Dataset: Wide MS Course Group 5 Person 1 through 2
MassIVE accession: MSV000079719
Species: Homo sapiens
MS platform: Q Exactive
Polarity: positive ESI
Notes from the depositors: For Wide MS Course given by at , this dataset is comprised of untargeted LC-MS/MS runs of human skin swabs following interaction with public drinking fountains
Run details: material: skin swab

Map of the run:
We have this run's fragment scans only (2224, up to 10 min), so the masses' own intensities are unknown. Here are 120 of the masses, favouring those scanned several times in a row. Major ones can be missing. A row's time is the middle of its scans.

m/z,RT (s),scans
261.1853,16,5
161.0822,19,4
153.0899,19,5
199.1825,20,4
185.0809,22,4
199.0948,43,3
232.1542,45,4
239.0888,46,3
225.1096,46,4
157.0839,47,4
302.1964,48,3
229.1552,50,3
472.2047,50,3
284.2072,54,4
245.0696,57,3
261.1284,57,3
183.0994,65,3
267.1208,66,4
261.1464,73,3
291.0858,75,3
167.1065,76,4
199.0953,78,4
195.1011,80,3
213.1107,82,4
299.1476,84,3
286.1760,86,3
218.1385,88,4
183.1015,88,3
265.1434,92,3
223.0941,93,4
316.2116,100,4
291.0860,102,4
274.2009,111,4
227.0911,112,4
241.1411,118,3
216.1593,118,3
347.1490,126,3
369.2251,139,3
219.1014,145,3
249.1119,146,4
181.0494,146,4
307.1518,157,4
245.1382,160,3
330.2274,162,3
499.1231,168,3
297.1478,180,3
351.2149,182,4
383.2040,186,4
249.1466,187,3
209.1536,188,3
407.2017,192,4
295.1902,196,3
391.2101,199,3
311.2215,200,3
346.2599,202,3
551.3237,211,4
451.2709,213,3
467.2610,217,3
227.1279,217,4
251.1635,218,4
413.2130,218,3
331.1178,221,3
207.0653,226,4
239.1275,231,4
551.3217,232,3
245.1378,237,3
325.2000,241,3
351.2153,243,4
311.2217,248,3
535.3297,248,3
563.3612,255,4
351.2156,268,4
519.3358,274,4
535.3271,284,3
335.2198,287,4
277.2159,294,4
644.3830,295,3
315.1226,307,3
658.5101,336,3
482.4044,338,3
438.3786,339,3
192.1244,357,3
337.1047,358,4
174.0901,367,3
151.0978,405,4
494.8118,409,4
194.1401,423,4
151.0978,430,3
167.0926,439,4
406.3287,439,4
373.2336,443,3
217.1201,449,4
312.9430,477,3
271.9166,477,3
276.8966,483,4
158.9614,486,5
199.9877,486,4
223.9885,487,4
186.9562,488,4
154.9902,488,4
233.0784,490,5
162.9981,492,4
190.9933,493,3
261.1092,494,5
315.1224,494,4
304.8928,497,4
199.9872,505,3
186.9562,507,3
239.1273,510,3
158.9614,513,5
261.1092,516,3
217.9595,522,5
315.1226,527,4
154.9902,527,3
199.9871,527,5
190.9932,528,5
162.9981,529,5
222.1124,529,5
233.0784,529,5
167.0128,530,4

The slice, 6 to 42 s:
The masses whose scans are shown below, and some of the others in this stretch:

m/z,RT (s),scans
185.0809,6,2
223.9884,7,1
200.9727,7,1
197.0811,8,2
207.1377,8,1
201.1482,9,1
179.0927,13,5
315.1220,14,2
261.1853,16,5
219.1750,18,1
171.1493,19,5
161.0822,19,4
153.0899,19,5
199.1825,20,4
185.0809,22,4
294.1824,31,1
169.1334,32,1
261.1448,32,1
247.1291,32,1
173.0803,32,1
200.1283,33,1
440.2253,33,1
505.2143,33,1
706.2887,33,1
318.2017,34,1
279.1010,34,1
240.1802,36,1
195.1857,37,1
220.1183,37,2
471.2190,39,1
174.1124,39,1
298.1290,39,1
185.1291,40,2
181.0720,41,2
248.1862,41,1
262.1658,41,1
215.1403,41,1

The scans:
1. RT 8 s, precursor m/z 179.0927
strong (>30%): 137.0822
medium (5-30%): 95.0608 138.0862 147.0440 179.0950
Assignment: Tentative composition C8H11N4O+.
Peak formulas, by exact mass: 95.0608 = C5H7N2+ loss of C3H4N2O; 137.0822 = C6H9N4+ loss of C2H2O; 179.0950 = C8H11N4O+ precursor

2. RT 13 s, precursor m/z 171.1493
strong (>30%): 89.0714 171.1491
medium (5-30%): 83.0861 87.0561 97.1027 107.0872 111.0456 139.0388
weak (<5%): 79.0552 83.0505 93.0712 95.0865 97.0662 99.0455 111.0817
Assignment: C9H19N2O+; most likely C9H18N2O as [M+H]+. No structure assigned.
Peak formulas, by exact mass: 79.0552 = C6H7+; 83.0861 = C6H11+ loss of C3H8N2O; 87.0561 = C3H7N2O+ loss of C6H12; 89.0714 = C3H9N2O+ loss of C6H10; 95.0865 = C7H11+ loss of C2H8N2O; 171.1491 = C9H19N2O+ precursor
Possible structures for C9H18N2O [M+H]+ (probability): 3-Cyclohexyl-1,1-dimethylurea, CN(C)C(=O)NC1CCCCC1, p=0.25; 1-Cyclohexyl-3-ethylurea, CCNC(=O)NC1CCCCC1, p=0.05; not listed, p=0.70

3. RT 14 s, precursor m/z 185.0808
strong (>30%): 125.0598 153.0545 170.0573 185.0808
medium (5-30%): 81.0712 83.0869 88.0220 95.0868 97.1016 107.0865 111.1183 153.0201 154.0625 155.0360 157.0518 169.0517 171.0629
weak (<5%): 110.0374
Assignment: C9H13O4+; most likely C9H12O4 as [M+H]+. No structure assigned. Class: Phenols.
Peak formulas, by exact mass: 97.1016 = C7H13+ loss of C2O4; 107.0865 = C8H11+ loss of CH2O4; 125.0598 = C7H9O2+ loss of C2H4O2; 153.0545 = C8H9O3+ loss of CH4O; 154.0625 = C8H10O3+•; 170.0573 = C8H10O4+•; 185.0808 = C9H13O4+ precursor

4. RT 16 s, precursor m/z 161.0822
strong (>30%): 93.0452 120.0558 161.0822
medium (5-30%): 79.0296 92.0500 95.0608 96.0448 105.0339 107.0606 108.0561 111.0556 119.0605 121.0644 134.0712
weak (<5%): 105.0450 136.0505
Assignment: Ion formula C8H9N4+; adduct and structure open.
Peak formulas, by exact mass: 79.0296 = C4H3N2+ loss of C4H6N2; 92.0500 = C6H6N+ loss of C2H3N3; 93.0452 = C5H5N2+ loss of C3H4N2; 95.0608 = C5H7N2+ loss of C3H2N2; 105.0450 = C6H5N2+ loss of C2H4N2; 107.0606 = C6H7N2+ loss of C2H2N2; 108.0561 = C5H6N3+ loss of C3H3N; 119.0605 = C7H7N2+ loss of CH2N2; 120.0558 = C6H6N3+ loss of C2H3N; 121.0644 = C6H7N3+•; 134.0712 = C7H8N3+ loss of HCN; 161.0822 = C8H9N4+ precursor

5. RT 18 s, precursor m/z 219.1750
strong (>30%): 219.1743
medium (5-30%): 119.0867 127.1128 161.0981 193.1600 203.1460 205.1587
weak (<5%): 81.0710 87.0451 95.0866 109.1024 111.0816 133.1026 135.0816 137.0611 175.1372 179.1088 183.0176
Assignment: Tentative composition C15H23O+.

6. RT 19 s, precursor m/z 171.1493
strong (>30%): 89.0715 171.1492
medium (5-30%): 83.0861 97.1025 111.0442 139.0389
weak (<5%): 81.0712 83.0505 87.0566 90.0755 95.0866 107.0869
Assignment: C9H19N2O+; most likely C9H18N2O as [M+H]+. No structure assigned.
Peak formulas, by exact mass: 83.0861 = C6H11+ loss of C3H8N2O; 89.0715 = C3H9N2O+ loss of C6H10; 171.1492 = C9H19N2O+ precursor
Possible structures for C9H18N2O [M+H]+ (probability): 3-Cyclohexyl-1,1-dimethylurea, CN(C)C(=O)NC1CCCCC1, p=0.25; 1-Cyclohexyl-3-ethylurea, CCNC(=O)NC1CCCCC1, p=0.05; not listed, p=0.70

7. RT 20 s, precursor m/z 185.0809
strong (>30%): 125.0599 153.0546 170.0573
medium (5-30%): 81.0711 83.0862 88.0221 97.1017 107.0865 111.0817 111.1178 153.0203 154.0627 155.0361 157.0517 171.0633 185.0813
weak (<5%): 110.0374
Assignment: C9H13O4+; most likely C9H12O4 as [M+H]+. No structure assigned. Class: Phenols.
Peak formulas, by exact mass: 83.0862 = C6H11+ loss of C3H2O4; 97.1017 = C7H13+ loss of C2O4; 107.0865 = C8H11+ loss of CH2O4; 125.0599 = C7H9O2+ loss of C2H4O2; 153.0546 = C8H9O3+ loss of CH4O; 154.0627 = C8H10O3+•; 170.0573 = C8H10O4+•; 185.0813 = C9H13O4+ precursor

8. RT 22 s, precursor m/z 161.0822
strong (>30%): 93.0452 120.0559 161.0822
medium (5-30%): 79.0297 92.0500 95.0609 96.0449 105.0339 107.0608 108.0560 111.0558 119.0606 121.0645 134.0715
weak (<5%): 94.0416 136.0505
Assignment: Ion formula C8H9N4+; adduct and structure open.
Peak formulas, by exact mass: 79.0297 = C4H3N2+ loss of C4H6N2; 92.0500 = C6H6N+ loss of C2H3N3; 93.0452 = C5H5N2+ loss of C3H4N2; 95.0609 = C5H7N2+ loss of C3H2N2; 107.0608 = C6H7N2+ loss of C2H2N2; 108.0560 = C5H6N3+ loss of C3H3N; 119.0606 = C7H7N2+ loss of CH2N2; 120.0559 = C6H6N3+ loss of C2H3N; 121.0645 = C6H7N3+•; 134.0715 = C7H8N3+ loss of HCN; 161.0822 = C8H9N4+ precursor

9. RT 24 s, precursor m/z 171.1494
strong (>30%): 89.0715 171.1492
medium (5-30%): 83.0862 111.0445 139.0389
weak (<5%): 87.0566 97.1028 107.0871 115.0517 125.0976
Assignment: C9H19N2O+; most likely C9H18N2O as [M+H]+. No structure assigned.
Peak formulas, by exact mass: 83.0862 = C6H11+ loss of C3H8N2O; 89.0715 = C3H9N2O+ loss of C6H10; 171.1492 = C9H19N2O+ precursor
Possible structures for C9H18N2O [M+H]+ (probability): 3-Cyclohexyl-1,1-dimethylurea, CN(C)C(=O)NC1CCCCC1, p=0.25; 1-Cyclohexyl-3-ethylurea, CCNC(=O)NC1CCCCC1, p=0.05; not listed, p=0.70

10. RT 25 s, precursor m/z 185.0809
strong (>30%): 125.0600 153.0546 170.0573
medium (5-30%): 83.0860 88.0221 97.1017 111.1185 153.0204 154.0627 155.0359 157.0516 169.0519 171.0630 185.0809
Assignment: C9H13O4+; most likely C9H12O4 as [M+H]+. No structure assigned. Class: Phenols.
Peak formulas, by exact mass: 83.0860 = C6H11+ loss of C3H2O4; 97.1017 = C7H13+ loss of C2O4; 125.0600 = C7H9O2+ loss of C2H4O2; 153.0546 = C8H9O3+ loss of CH4O; 154.0627 = C8H10O3+•; 170.0573 = C8H10O4+•; 185.0809 = C9H13O4+ precursor

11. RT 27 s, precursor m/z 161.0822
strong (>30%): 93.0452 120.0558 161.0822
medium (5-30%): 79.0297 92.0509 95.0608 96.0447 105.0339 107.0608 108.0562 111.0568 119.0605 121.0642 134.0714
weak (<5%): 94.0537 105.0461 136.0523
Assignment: Ion formula C8H9N4+; adduct and structure open.
Peak formulas, by exact mass: 79.0297 = C4H3N2+ loss of C4H6N2; 93.0452 = C5H5N2+ loss of C3H4N2; 95.0608 = C5H7N2+ loss of C3H2N2; 107.0608 = C6H7N2+ loss of C2H2N2; 108.0562 = C5H6N3+ loss of C3H3N; 119.0605 = C7H7N2+ loss of CH2N2; 120.0558 = C6H6N3+ loss of C2H3N; 121.0642 = C6H7N3+•; 134.0714 = C7H8N3+ loss of HCN; 161.0822 = C8H9N4+ precursor

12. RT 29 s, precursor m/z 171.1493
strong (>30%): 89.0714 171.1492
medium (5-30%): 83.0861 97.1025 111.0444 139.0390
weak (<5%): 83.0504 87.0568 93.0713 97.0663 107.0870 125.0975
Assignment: C9H19N2O+; most likely C9H18N2O as [M+H]+. No structure assigned.
Peak formulas, by exact mass: 83.0861 = C6H11+ loss of C3H8N2O; 89.0714 = C3H9N2O+ loss of C6H10; 171.1492 = C9H19N2O+ precursor
Possible structures for C9H18N2O [M+H]+ (probability): 3-Cyclohexyl-1,1-dimethylurea, CN(C)C(=O)NC1CCCCC1, p=0.25; 1-Cyclohexyl-3-ethylurea, CCNC(=O)NC1CCCCC1, p=0.05; not listed, p=0.70

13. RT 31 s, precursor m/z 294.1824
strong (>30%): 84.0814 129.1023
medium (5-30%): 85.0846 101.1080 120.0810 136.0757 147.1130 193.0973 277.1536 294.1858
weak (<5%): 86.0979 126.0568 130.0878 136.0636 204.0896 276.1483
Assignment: C15H24N3O3+; most likely C15H23N3O3 as [M+H]+. No structure assigned. Class: Carboxylic acids and derivatives.
Peak formulas, by exact mass: 84.0814 = C5H10N+; 101.1080 = C5H13N2+ loss of C10H11NO3; 120.0810 = C8H10N+ loss of C7H14N2O3; 129.1023 = C6H13N2O+ loss of C9H11NO2; 136.0757 = C8H10NO+ loss of C7H14N2O2; 147.1130 = C6H15N2O2+ loss of C9H9NO; 193.0973 = C10H13N2O2+ loss of C5H11NO; 277.1536 = C15H21N2O3+ loss of NH3
Possible structures for C15H23N3O3 [M+H]+ (probability): Lysylphenylalanine, NCCCCC(N)C(=O)NC(Cc1ccccc1)C(=O)O, p=0.47; phenylalanyllysine, NCCCCC(NC(=O)C(N)Cc1ccccc1)C(=O)O, p=0.11; not listed, p=0.42

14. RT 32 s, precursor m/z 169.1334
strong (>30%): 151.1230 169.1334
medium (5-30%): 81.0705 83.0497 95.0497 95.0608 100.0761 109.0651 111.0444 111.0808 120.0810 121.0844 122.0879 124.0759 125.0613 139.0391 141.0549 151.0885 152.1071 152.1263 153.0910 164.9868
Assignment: C9H17N2O+; most likely C9H16N2O as [M+H]+. No structure assigned.
Peak formulas, by exact mass: 81.0705 = C6H9+ loss of C3H8N2O; 83.0497 = C5H7O+ loss of C4H10N2; 95.0497 = C6H7O+ loss of C3H10N2; 95.0608 = C5H7N2+ loss of C4H10O; 100.0761 = C5H10NO+ loss of C4H7N; 109.0651 = C7H9O+ loss of C2H8N2; 111.0808 = C7H11O+ loss of C2H6N2; 120.0810 = C8H10N+; 124.0759 = C7H10NO+ loss of C2H7N; 151.1230 = C9H15N2+ loss of H2O; 152.1071 = C9H14NO+ loss of NH3; 169.1334 = C9H17N2O+ precursor

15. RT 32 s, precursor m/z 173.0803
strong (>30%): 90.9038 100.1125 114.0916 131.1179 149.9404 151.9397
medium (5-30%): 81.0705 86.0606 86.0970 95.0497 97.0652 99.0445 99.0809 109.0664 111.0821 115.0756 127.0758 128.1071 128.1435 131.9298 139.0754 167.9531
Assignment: Losses from the precursor: CH2O2 to 127.0758, C2H2O3 to 99.0809. Small ions: 127.0758 C7H11O2+, 115.0756 C6H11O2+, 99.0809 C6H11O+, 99.0445 C5H7O2+, 97.0652 C6H9O+, 95.0497 C6H7O+, 81.0705 C6H9+.

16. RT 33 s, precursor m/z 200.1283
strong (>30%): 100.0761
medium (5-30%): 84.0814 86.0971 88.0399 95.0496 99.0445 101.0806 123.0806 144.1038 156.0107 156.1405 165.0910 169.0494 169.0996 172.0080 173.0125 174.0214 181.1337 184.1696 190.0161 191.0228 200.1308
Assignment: C10H18NO3+; most likely C10H17NO3 as [M+H]+. No structure assigned.

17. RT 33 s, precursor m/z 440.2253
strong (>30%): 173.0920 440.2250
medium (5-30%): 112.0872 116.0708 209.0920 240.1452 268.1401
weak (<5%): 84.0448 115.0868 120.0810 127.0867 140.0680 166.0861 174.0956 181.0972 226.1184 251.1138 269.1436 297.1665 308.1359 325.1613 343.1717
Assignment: C18H30N7O6+; most likely C18H29N7O6 as [M+H]+. No structure assigned. Class: Polypeptides.
Peak formulas, by exact mass: 84.0448 = C4H6NO+; 112.0872 = C5H10N3+; 115.0868 = C5H11N2O+; 116.0708 = C5H10NO2+; 120.0810 = C8H10N+; 127.0867 = C6H11N2O+; 166.0861 = C9H12NO2+; 173.0920 = C7H13N2O3+; 181.0972 = C9H13N2O2+; 209.0920 = C10H13N2O3+; 226.1184 = C10H16N3O3+; 251.1138 = C11H15N4O3+ loss of C7H15N3O3; 268.1401 = C11H18N5O3+ loss of C7H12N2O3; 297.1665 = C12H21N6O3+ loss of C6H9NO3; 308.1359 = C13H18N5O4+ loss of C5H12N2O2; 325.1613 = C13H21N6O4+ loss of C5H9NO2; 343.1717 = C13H23N6O5+ loss of C5H7NO; 440.2250 = C18H30N7O6+ precursor
Possible structures for C18H29N7O6 [M+H]+ (probability): N=C(N)NCCCC(NC(=O)C1CCC(=O)N1)C(=O)NCC(=O)N1CCCC1C(=O)O (in silico), p=0.21; not listed, p=0.79

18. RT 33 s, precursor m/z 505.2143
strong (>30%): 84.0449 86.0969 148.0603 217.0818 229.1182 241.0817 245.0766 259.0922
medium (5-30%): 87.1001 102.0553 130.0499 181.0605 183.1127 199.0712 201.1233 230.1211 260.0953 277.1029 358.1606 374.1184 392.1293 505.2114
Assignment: C20H33N4O11+; most likely C20H32N4O11 as [M+H]+. No structure assigned. Class: Polypeptides.
Peak formulas, by exact mass: 84.0449 = C4H6NO+; 86.0969 = C5H12N+; 102.0553 = C4H8NO2+; 130.0499 = C5H8NO3+; 148.0603 = C5H10NO4+; 181.0605 = C8H9N2O3+; 183.1127 = C9H15N2O2+; 199.0712 = C8H11N2O4+; 201.1233 = C9H17N2O3+; 217.0818 = C8H13N2O5+; 229.1182 = C10H17N2O4+; 241.0817 = C10H13N2O5+; 245.0766 = C9H13N2O6+; 259.0922 = C10H15N2O6+; 277.1029 = C10H17N2O7+; 358.1606 = C15H24N3O7+ loss of C5H9NO4; 374.1184 = C14H20N3O9+ loss of C6H13NO2; 392.1293 = C14H22N3O10+ loss of C6H11NO; 505.2114 = C20H33N4O11+ precursor
Possible structures for C20H32N4O11 [M+H]+ (probability): CCC(C)C(N)C(=O)NC(CC(=O)O)C(=O)NC(CCC(=O)O)C(=O)NC(CCC(=O)O)C(=O)O (in silico), p=0.15; not listed, p=0.85

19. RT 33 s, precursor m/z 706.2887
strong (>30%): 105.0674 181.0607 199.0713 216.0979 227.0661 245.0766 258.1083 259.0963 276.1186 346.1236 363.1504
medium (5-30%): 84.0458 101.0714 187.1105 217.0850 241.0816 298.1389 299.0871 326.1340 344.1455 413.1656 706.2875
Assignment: C27H44N7O15+; most likely C27H43N7O15 as [M+H]+. No structure assigned.
Peak formulas, by exact mass: 101.0714 = C4H9N2O+; 181.0607 = C8H9N2O3+; 187.1105 = C11H13N3+•; 199.0713 = C8H11N2O4+; 216.0979 = C8H14N3O4+; 217.0850 = C11H11N3O2+•; 227.0661 = C9H11N2O5+; 241.0816 = C10H13N2O5+; 245.0766 = C9H13N2O6+; 258.1083 = C10H16N3O5+; 259.0963 = C15H15O4+; 276.1186 = C10H18N3O6+; 326.1340 = C14H20N3O6+; 706.2875 = C27H44N7O15+ precursor

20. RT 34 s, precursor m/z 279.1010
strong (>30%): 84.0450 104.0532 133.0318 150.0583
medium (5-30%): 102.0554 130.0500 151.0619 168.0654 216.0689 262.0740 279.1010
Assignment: C10H18N2O5S, seen as [M+H]+. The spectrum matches gamma-Glutamylmethionine, CSCCC(N=C(O)CCC(N)C(=O)O)C(=O)O (MSI level 2). Isomers are not excluded. Belongs to Organic acids and derivatives > Carboxylic acids and derivatives.
Peak formulas, by exact mass: 84.0450 = C4H6NO+ loss of C6H13NO4S; 102.0554 = C4H8NO2+ (piece *CCC(N)C(=O)O); 104.0532 = C4H10NS+ loss of C6H9NO5; 130.0500 = C5H8NO3+ loss of C5H11NO2S; 133.0318 = C5H9O2S+ (piece *C(CCSC)C(=O)O); 150.0583 = C5H12NO2S+ loss of C5H7NO3; 168.0654 = C8H10NO3+; 216.0689 = C9H14NO3S+ loss of CH5NO2; 262.0740 = C10H16NO5S+ loss of NH3; 279.1010 = C10H19N2O5S+ precursor

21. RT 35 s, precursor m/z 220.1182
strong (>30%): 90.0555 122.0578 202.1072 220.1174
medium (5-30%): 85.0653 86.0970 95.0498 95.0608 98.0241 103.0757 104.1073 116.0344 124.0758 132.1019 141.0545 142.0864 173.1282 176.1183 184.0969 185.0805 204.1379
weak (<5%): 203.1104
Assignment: Ion formula C9H18NO5+; adduct and structure open. Class: Organooxygen compounds.
Peak formulas, by exact mass: 85.0653 = C5H9O+ loss of C4H9NO4; 86.0970 = C5H12N+ loss of C4H6O5; 90.0555 = C3H8NO2+ loss of C6H10O3; 95.0498 = C6H7O+; 98.0241 = C4H4NO2+; 103.0757 = C5H11O2+ loss of C4H7NO3; 104.1073 = C5H14NO+ loss of C4H4O4; 116.0344 = C4H6NO3+ loss of C5H12O2; 124.0758 = C7H10NO+; 132.1019 = C6H14NO2+ loss of C3H4O3; 141.0545 = C7H9O3+; 142.0864 = C7H12NO2+ loss of C2H6O3; 184.0969 = C9H14NO3+ loss of 2 H2O; 185.0805 = C9H13O4+ loss of H2O + NH3; 202.1072 = C9H16NO4+ loss of H2O; 220.1174 = C9H18NO5+ precursor

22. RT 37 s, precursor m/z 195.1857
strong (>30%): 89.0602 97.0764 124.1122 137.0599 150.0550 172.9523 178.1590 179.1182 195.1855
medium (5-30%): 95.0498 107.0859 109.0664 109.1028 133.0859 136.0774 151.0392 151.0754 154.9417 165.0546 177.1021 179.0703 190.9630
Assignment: Tentative composition C12H23N2+. Some main peaks are unassigned, so the spectrum may be mixed.

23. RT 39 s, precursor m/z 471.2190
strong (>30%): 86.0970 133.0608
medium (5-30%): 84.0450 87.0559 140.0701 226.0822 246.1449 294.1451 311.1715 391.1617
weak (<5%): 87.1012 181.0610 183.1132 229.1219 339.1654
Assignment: C19H31N6O8+; most likely C19H30N6O8 as [M+H]+. No structure assigned. Class: Polypeptides.
Peak formulas, by exact mass: 84.0450 = C4H6NO+; 86.0970 = C5H12N+; 87.0559 = C3H7N2O+; 133.0608 = C4H9N2O3+; 140.0701 = C7H10NO2+; 181.0610 = C8H9N2O3+; 183.1132 = C9H15N2O2+; 226.0822 = C9H12N3O4+; 229.1219 = C15H17O2+; 246.1449 = C10H20N3O4+; 294.1451 = C14H20N3O4+ loss of C5H11N3O4; 339.1654 = C15H23N4O5+ loss of C4H8N2O3; 391.1617 = C18H23N4O6+
Possible structures for C19H30N6O8 [M+H]+ (probability): CC(C)CC(NC(=O)C(CC(N)=O)NC(=O)C1CCC(=O)N1)C(=O)NC(CC(N)=O)C(=O)O (in silico), p=0.20; not listed, p=0.80

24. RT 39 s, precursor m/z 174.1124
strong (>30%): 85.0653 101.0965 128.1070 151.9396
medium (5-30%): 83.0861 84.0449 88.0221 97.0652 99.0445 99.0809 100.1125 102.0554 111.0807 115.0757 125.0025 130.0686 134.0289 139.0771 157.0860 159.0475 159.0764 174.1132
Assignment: C8H16NO3+; most likely C8H15NO3 as [M+H]+. No structure assigned.
Peak formulas, by exact mass: 83.0861 = C6H11+ loss of C2H5NO3; 84.0449 = C4H6NO+ loss of C4H10O2; 85.0653 = C5H9O+ loss of C3H7NO2; 97.0652 = C6H9O+ loss of C2H7NO2; 99.0445 = C5H7O2+ loss of C3H9NO; 99.0809 = C6H11O+ loss of C2H5NO2; 100.1125 = C6H14N+ loss of C2H2O3; 101.0965 = C6H13O+ loss of C2H3NO2; 102.0554 = C4H8NO2+ loss of C4H8O; 111.0807 = C7H11O+ loss of CH5NO2; 115.0757 = C6H11O2+ loss of C2H5NO; 128.1070 = C7H14NO+ loss of CH2O2; 157.0860 = C8H13O3+ loss of NH3; 174.1132 = C8H16NO3+ precursor

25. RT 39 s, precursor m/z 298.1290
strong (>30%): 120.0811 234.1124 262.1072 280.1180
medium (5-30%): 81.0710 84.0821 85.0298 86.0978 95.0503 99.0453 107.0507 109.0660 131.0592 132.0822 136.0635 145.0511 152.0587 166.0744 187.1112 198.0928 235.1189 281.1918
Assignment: C14H20NO6+; most likely C14H19NO6 as [M+H]+. No structure assigned. Class: Carboxylic acids and derivatives. A better scan would help confirm this.
Peak formulas, by exact mass: 120.0811 = C8H10N+ loss of C6H10O6; 187.1112 = C13H15O+ loss of CH5NO5; 234.1124 = C13H16NO3+ loss of CH2O2 + H2O; 262.1072 = C14H16NO4+ loss of 2 H2O; 280.1180 = C14H18NO5+ loss of H2O
Possible structures for C14H19NO6 [M+H]+ (probability): O=C(O)C(Cc1ccccc1)NCC1(O)OCC(O)C1O, p=0.19; O=C(O)C(Cc1ccccc1)NCC(=O)C(O)C(O)CO, p=0.16; not listed, p=0.65

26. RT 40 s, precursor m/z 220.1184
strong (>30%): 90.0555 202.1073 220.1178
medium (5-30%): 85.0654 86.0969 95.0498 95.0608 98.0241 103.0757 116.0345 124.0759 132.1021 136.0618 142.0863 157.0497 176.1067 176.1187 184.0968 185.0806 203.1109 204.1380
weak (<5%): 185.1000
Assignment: [M+H]+ of C9H17NO5. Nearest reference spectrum pantothenic acid, CC(C)(CO)C(O)C(=O)NCCC(=O)O; the fit is partial, so an isomer is as likely. (Organic oxygen compounds > Organooxygen compounds).
Peak formulas, by exact mass: 85.0654 = C5H9O+ loss of C4H9NO4; 86.0969 = C5H12N+ loss of C4H6O5; 90.0555 = C3H8NO2+ loss of C6H10O3; 95.0498 = C6H7O+; 98.0241 = C4H4NO2+; 103.0757 = C5H11O2+ loss of C4H7NO3; 116.0345 = C4H6NO3+ loss of C5H12O2; 124.0759 = C7H10NO+; 142.0863 = C7H12NO2+ loss of C2H6O3; 184.0968 = C9H14NO3+ loss of 2 H2O; 202.1073 = C9H16NO4+ loss of H2O; 220.1178 = C9H18NO5+ precursor

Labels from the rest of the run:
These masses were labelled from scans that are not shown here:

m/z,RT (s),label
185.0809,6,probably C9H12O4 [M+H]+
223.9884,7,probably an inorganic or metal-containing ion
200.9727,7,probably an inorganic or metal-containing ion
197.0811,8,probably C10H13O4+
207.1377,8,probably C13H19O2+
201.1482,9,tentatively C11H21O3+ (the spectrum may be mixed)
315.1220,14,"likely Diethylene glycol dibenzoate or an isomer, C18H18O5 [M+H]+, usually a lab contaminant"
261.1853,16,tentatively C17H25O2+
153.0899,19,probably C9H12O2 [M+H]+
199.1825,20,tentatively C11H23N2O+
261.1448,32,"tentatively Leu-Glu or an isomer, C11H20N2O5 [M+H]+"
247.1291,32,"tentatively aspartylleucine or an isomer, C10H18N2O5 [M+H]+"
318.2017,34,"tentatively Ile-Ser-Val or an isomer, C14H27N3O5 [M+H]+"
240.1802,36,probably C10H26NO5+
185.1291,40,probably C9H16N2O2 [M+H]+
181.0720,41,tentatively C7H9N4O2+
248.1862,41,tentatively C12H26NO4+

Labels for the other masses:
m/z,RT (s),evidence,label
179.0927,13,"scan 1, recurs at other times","tentatively C8H11N4O+ (perhaps background, or a peak's tail)"
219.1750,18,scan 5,tentatively C15H23O+
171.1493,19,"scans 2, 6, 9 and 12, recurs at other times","probably C9H18N2O [M+H]+ (perhaps background, or a peak's tail)"
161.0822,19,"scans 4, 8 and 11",C8H9N4+
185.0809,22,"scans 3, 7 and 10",probably C9H12O4 [M+H]+
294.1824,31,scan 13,probably C15H23N3O3 [M+H]+
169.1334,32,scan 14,probably C9H16N2O [M+H]+
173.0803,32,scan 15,unknown
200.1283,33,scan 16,probably C10H17NO3 [M+H]+
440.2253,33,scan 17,probably C18H29N7O6 [M+H]+
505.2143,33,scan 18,probably C20H32N4O11 [M+H]+
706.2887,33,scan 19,probably C27H43N7O15 [M+H]+
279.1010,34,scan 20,"putatively gamma-Glutamylmethionine, C10H18N2O5S [M+H]+"
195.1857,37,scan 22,tentatively C12H23N2+ (the spectrum may be mixed)
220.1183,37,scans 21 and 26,"tentatively pantothenic acid or an isomer, C9H17NO5 [M+H]+"
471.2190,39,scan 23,probably C19H30N6O8 [M+H]+
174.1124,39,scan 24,probably C8H15NO3 [M+H]+
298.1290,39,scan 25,probably C14H19NO6 [M+H]+
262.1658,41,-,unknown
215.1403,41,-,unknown